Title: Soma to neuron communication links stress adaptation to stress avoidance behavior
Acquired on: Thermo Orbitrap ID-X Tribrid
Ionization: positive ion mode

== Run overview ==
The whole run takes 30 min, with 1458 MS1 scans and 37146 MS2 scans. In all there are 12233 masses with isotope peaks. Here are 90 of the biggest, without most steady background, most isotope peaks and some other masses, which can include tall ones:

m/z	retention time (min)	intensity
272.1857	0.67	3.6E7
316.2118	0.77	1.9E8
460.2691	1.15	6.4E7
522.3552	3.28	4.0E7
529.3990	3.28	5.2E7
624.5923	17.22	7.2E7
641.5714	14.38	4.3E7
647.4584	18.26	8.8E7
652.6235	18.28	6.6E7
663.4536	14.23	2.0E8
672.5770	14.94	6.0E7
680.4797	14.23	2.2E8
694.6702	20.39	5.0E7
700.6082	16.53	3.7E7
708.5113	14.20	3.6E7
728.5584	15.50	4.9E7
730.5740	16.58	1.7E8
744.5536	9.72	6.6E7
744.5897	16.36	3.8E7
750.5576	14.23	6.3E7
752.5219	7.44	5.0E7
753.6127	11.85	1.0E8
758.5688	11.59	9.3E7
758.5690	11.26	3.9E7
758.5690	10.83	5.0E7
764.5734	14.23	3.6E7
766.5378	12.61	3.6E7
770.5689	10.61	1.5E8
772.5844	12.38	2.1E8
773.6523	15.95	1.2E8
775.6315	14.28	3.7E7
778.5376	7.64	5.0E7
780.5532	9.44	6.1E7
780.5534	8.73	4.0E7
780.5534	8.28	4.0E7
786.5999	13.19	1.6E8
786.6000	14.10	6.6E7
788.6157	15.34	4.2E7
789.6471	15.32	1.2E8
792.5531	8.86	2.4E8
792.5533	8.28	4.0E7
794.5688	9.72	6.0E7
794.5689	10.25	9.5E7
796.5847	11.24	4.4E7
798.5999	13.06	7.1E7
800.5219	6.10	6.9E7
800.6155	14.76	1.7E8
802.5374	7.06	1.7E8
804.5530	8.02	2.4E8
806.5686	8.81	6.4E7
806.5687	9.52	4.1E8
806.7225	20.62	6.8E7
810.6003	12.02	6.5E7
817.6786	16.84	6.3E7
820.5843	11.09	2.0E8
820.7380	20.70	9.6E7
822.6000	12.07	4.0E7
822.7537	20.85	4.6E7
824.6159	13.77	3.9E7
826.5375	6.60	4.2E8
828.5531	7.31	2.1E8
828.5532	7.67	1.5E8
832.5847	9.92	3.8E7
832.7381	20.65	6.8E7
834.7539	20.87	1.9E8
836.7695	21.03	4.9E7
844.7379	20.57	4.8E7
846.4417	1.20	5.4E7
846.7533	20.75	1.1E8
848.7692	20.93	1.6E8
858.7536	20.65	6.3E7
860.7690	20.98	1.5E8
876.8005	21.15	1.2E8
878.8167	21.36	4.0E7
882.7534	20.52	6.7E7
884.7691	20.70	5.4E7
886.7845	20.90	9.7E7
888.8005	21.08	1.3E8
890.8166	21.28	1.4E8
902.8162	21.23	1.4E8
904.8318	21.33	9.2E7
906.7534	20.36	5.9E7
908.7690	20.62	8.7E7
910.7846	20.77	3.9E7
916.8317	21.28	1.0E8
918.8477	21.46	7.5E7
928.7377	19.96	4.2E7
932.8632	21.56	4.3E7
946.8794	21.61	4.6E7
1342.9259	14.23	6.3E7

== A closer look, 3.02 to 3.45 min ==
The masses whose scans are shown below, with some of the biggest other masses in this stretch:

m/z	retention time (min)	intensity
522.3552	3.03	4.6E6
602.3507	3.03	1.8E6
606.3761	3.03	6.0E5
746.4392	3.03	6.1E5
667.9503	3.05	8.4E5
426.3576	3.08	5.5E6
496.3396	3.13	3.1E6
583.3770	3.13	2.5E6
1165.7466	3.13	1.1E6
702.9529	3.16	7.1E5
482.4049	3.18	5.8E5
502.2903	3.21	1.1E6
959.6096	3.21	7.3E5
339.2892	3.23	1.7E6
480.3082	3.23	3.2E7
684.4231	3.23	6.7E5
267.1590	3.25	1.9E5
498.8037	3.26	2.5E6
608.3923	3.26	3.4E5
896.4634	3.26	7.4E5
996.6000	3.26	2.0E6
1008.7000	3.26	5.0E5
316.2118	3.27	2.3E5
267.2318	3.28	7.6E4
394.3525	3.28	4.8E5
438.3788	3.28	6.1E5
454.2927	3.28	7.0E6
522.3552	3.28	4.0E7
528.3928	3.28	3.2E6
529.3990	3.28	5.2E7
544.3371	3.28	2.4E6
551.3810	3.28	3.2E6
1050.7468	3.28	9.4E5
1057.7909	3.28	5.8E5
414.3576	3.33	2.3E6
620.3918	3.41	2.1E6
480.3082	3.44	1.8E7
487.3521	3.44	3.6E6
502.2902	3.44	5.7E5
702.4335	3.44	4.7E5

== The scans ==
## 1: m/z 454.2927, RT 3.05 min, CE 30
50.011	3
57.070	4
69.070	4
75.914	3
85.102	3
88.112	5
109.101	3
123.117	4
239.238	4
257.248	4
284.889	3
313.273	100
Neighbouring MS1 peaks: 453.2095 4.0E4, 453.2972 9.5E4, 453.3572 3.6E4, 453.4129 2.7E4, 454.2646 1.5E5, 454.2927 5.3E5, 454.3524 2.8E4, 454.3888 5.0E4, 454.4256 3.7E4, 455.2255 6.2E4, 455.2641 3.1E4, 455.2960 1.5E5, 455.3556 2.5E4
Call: lysophosphatidylethanolamine; LPE 16:0; C21H44NO7P; [M+H]+.
Fragment ions: m/z 57.070 C4H9+; m/z 69.070 C5H9+; m/z 88.112 C5H14N+; m/z 313.273 C19H37O3+

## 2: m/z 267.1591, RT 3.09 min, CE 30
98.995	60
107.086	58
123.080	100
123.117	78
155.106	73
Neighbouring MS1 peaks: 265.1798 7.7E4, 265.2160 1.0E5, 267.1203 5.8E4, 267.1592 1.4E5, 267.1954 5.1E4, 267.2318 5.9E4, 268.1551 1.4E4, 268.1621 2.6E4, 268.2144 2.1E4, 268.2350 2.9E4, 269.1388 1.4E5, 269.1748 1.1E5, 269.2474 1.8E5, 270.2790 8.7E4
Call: Composition C15H23O4+; not identified further.
Fragment ions: m/z 107.086 C8H11+; m/z 123.080 C8H11O+; m/z 123.117 C9H15+; m/z 155.106 C9H15O2+

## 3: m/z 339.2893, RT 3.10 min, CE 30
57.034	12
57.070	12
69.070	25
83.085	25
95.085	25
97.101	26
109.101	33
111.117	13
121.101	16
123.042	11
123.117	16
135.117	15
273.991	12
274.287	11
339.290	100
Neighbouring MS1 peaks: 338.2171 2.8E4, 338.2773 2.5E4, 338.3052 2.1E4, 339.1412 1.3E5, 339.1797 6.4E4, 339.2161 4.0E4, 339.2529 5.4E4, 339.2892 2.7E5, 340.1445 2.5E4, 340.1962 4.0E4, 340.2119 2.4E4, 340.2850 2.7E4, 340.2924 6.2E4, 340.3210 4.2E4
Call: Composition C21H39O3+; not identified further.
Fragment ions: m/z 57.034 C3H5O+; m/z 57.070 C4H9+; m/z 69.070 C5H9+; m/z 83.085 C6H11+; m/z 95.085 C7H11+; m/z 97.101 C7H13+; m/z 109.101 C8H13+; m/z 111.117 C8H15+; m/z 121.101 C9H13+; m/z 123.117 C9H15+; m/z 135.117 C10H15+; m/z 339.290 C21H39O3+ precursor

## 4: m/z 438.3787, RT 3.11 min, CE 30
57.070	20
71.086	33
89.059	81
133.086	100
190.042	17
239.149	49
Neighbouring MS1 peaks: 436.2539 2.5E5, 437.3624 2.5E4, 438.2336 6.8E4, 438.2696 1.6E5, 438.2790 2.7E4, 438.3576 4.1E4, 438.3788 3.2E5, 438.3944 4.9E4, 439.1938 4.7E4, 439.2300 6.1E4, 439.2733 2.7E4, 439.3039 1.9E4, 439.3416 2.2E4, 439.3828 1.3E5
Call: Ion C23H52NO6+, likely [M+NH4]+ of C23H48O6; structure open.
Fragment ions: m/z 57.070 C4H9+; m/z 71.086 C5H11+; m/z 239.149 C10H23O6+

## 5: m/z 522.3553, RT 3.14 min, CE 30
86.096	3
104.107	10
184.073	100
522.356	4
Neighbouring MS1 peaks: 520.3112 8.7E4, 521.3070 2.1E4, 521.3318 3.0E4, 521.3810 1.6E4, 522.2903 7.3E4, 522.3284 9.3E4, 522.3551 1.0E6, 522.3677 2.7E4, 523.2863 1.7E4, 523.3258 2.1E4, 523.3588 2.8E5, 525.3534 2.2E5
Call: Fragments are those of a lysophosphatidylcholine. Mass fits LPC 18:1, C26H52NO7P, as [M+H]+.
Fragment ions: m/z 104.107 C5H14NO+; m/z 184.073 C5H15NO4P+; m/z 522.356 C26H53NO7P+ precursor

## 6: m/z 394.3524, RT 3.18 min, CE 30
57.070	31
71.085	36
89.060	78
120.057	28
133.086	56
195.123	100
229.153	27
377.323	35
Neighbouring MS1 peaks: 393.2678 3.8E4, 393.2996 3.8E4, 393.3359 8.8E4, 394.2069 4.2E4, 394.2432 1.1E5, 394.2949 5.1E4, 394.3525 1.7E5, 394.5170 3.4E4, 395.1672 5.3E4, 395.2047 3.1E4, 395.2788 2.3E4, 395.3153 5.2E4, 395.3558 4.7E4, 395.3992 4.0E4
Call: Ion C21H48NO5+, likely [M+NH4]+ of C21H44O5; structure open.
Fragment ions: m/z 57.070 C4H9+; m/z 71.085 C5H11+; m/z 195.123 C8H19O5+

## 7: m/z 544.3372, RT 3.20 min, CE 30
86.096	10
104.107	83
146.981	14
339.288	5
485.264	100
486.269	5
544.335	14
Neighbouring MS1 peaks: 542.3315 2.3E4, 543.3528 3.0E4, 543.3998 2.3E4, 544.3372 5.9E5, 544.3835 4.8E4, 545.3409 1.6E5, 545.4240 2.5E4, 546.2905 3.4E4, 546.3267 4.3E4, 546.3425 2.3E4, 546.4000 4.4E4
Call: Appears at about the same time as scan 5, and together they fit one molecule, C26H52NO7P, as [M+H]+ there and [M+Na]+ here. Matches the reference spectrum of LPC 18:1: C26H52NO7P, ion [M+Na]+. The chain is known only by its carbons and double bonds.
Fragment ions: m/z 86.096 C5H12N+; m/z 104.107 C5H14NO+; m/z 146.981 C2H5NaO4P+; m/z 339.288 C21H39O3+; m/z 485.264 C23H43NaO7P+ loss of C3H9N; m/z 544.335 C26H52NNaO7P+ precursor

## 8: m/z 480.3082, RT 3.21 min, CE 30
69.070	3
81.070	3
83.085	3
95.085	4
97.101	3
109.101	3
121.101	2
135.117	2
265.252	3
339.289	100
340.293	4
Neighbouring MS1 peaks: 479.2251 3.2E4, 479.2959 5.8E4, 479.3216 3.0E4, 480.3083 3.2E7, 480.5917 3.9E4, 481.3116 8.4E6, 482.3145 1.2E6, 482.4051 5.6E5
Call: [M+H]+ of LPE 18:1, C23H46NO7P (rule-based lipid annotation).
Fragment ions: m/z 339.289 C21H39O3+

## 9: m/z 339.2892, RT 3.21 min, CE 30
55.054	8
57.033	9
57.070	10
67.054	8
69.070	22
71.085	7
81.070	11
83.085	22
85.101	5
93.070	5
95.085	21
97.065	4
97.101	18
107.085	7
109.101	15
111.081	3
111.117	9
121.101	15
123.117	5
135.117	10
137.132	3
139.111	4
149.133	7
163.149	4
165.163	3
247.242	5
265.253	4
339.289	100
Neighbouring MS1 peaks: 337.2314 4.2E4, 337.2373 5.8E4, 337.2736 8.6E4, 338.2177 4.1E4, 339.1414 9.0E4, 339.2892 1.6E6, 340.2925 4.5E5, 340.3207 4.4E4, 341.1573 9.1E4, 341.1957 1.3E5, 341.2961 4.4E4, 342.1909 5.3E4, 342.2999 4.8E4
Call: Appears at about the same time as scan 8, whose fragments include this mass, so it may be a piece formed before the scan. From this scan alone: Composition C21H39O3+; not identified further.
Fragment ions: m/z 55.054 C4H7+; m/z 57.033 C3H5O+; m/z 57.070 C4H9+; m/z 67.054 C5H7+; m/z 69.070 C5H9+; m/z 71.085 C5H11+; m/z 81.070 C6H9+; m/z 83.085 C6H11+; m/z 85.101 C6H13+; m/z 93.070 C7H9+; m/z 95.085 C7H11+; m/z 97.065 C6H9O+; m/z 97.101 C7H13+; m/z 107.085 C8H11+; m/z 109.101 C8H13+; m/z 111.081 C7H11O+; m/z 111.117 C8H15+; m/z 121.101 C9H13+; m/z 123.117 C9H15+; m/z 135.117 C10H15+; m/z 137.132 C10H17+; m/z 139.111 C9H15O+; m/z 149.133 C11H17+; m/z 163.149 C12H19+; m/z 165.163 C12H21+; m/z 247.242 C18H31+ loss of C3H8O3; m/z 339.289 C21H39O3+ precursor

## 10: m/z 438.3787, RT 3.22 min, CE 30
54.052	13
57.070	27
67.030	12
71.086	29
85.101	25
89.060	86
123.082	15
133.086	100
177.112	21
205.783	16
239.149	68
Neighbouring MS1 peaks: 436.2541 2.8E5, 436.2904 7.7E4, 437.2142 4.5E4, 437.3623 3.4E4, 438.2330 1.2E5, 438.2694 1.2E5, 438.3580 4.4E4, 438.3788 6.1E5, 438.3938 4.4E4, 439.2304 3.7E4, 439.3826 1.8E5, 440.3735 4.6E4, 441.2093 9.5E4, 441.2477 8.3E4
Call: Ion C23H52NO6+, likely [M+NH4]+ of C23H48O6; structure open.
Fragment ions: m/z 57.070 C4H9+; m/z 71.086 C5H11+; m/z 85.101 C6H13+; m/z 239.149 C10H23O6+

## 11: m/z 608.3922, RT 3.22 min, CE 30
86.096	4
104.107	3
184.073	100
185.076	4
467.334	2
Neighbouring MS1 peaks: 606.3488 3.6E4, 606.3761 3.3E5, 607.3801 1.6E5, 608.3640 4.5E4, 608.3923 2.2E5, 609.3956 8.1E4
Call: Composition C30H59NO9P+; not identified further.
Fragment ions: m/z 86.096 C5H12N+; m/z 184.073 C5H15NO4P+

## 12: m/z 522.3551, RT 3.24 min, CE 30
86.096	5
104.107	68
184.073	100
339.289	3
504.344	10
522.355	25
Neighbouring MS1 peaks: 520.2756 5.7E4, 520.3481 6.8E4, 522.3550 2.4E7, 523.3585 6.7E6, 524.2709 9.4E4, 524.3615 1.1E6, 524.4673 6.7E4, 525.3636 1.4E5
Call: Fragments are those of a lysophosphatidylcholine. Mass fits LPC 18:1, C26H52NO7P, as [M+H]+. Double-bond position and branching are not determined.
Fragment ions: m/z 86.096 C5H12N+; m/z 104.107 C5H14NO+; m/z 184.073 C5H15NO4P+; m/z 504.344 C26H51NO6P+ loss of H2O; m/z 522.355 C26H53NO7P+ precursor

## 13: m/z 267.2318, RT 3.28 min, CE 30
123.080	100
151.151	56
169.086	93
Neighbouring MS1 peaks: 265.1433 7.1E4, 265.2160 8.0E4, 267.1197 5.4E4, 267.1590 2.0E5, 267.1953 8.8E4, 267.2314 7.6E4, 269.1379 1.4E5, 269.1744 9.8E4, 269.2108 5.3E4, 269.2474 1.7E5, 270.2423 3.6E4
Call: Best ion formula, uncertain: C17H31O2+. The spectrum may be mixed.

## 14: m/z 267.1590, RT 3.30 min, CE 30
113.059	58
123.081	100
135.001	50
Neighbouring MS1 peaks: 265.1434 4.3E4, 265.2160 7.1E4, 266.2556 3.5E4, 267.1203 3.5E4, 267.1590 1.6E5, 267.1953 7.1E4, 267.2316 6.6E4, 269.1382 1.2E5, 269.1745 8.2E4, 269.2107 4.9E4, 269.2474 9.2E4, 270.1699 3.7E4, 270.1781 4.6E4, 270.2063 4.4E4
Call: Composition C15H23O4+; not identified further.
Fragment ions: m/z 113.059 C6H9O2+; m/z 123.081 C8H11O+

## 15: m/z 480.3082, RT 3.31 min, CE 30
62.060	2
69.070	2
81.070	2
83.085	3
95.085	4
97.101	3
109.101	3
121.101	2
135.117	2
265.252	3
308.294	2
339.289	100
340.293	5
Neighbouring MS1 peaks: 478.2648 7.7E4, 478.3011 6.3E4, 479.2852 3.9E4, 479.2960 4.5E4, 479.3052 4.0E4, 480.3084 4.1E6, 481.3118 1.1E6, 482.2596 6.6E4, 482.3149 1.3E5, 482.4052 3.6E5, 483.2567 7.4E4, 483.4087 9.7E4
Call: LPE 18:1, C23H46NO7P, [M+H]+; lysophosphatidylethanolamine by its class-specific fragments.
Fragment ions: m/z 95.085 C7H11+; m/z 339.289 C21H39O3+

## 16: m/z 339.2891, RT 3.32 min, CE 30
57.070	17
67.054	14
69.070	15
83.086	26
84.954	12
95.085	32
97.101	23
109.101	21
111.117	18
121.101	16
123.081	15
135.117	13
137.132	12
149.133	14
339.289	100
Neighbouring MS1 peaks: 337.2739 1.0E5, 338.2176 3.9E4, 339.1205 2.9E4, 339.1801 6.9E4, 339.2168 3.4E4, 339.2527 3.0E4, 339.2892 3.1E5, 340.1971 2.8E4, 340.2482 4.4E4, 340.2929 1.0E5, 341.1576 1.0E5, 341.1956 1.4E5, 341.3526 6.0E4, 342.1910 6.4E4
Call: Elutes with scan 8, which has this ion among its fragments, so it may be a piece formed before the scan. From this scan alone: Composition C21H39O3+; not identified further. May be an in-source fragment.
Fragment ions: m/z 57.070 C4H9+; m/z 67.054 C5H7+; m/z 69.070 C5H9+; m/z 83.086 C6H11+; m/z 95.085 C7H11+; m/z 97.101 C7H13+; m/z 109.101 C8H13+; m/z 111.117 C8H15+; m/z 121.101 C9H13+; m/z 123.081 C8H11O+; m/z 135.117 C10H15+; m/z 137.132 C10H17+; m/z 149.133 C11H17+; m/z 339.289 C21H39O3+ precursor

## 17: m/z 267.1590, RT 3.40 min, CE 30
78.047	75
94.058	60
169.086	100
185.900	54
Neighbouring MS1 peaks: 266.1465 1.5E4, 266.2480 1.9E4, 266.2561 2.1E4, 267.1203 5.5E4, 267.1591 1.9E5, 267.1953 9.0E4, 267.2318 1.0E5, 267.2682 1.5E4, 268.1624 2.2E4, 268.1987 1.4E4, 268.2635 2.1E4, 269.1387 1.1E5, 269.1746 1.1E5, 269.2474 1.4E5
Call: Best ion formula, uncertain: C15H23O4+. The spectrum may be mixed.
Fragment ions: m/z 78.047 C6H6+•; m/z 169.086 C9H13O3+ loss of C6H10O

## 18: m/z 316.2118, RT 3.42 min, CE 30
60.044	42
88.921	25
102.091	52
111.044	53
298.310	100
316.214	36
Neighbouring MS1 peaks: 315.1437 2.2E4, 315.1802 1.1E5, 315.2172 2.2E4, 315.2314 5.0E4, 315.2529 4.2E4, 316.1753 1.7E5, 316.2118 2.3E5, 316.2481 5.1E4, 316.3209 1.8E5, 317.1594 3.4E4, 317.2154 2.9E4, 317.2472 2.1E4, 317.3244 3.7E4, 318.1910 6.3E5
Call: Composition C16H30NO5+; not identified further. This scan alone may not settle the call. The spectrum may be mixed.
Fragment ions: m/z 60.044 C2H6NO+; m/z 102.091 C5H12NO+; m/z 111.044 C6H7O2+; m/z 316.214 C16H30NO5+ precursor

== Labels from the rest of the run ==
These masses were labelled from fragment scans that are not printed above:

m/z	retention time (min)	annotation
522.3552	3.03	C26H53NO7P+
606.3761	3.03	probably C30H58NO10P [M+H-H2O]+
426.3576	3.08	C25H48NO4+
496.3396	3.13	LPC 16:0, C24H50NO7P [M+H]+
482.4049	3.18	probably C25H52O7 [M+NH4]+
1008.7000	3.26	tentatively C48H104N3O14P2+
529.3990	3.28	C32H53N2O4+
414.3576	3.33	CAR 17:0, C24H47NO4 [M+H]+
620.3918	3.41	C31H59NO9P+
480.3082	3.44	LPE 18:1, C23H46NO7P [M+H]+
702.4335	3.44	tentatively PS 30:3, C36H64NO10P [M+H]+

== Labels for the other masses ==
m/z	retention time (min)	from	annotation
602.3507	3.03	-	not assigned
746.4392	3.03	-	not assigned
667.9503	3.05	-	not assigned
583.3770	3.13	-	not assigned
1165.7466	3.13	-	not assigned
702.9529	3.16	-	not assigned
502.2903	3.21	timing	probably [M+Na]+ of the molecule that gives 480.3082 (LPE 18:1)
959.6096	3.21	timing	probably [2M+H]+ of the molecule that gives 480.3082 (LPE 18:1)
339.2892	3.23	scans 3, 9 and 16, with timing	C21H39O3+, probably an in-source fragment of the molecule that gives 480.3082 (LPE 18:1)
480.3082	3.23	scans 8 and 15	LPE 18:1, C23H46NO7P [M+H]+
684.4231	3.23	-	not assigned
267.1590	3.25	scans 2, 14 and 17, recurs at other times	C15H23O4+ (perhaps background, or a peak's tail)
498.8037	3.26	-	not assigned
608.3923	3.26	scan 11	C30H59NO9P+
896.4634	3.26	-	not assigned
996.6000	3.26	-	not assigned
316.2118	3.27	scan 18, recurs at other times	probably C16H30NO5+ (the spectrum may be mixed) (perhaps background, or a peak's tail)
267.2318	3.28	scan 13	tentatively C17H31O2+ (the spectrum may be mixed)
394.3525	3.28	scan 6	probably C21H44O5 [M+NH4]+
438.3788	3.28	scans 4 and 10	probably C23H48O6 [M+NH4]+
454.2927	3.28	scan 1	LPE 16:0, C21H44NO7P [M+H]+
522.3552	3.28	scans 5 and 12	LPC 18:1, C26H52NO7P [M+H]+
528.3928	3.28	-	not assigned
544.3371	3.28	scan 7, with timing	probably [M+Na]+ of the molecule that gives 522.3552 (LPC 18:1)
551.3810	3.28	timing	probably [M+Na]+ of the molecule that gives 529.3990 (C32H52N2O4)
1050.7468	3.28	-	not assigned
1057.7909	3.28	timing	probably [2M+H]+ of the molecule that gives 529.3990 (C32H52N2O4)
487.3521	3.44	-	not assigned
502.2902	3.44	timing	probably [M+Na]+ of the molecule that gives 480.3082 (LPE 18:1)

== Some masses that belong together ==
- At 3.23 min, 4 masses probably come from one molecule, LPE 18:1 (C23H46NO7P): 480.3082 [M+H]+, 502.2903 [M+Na]+, 959.6096 [2M+H]+ and 339.2892 fragment.
- At 3.28 min, 2 masses probably come from one molecule, LPC 18:1 (C26H52NO7P): 522.3552 [M+H]+ and 544.3371 [M+Na]+.
- At 3.28 min, 3 masses probably come from one molecule, C32H52N2O4: 529.3990 [M+H]+, 551.3810 [M+Na]+ and 1057.7909 [2M+H]+.
- At 3.44 min, 2 masses probably come from one molecule, LPE 18:1 (C23H46NO7P): 480.3082 [M+H]+ and 502.2902 [M+Na]+.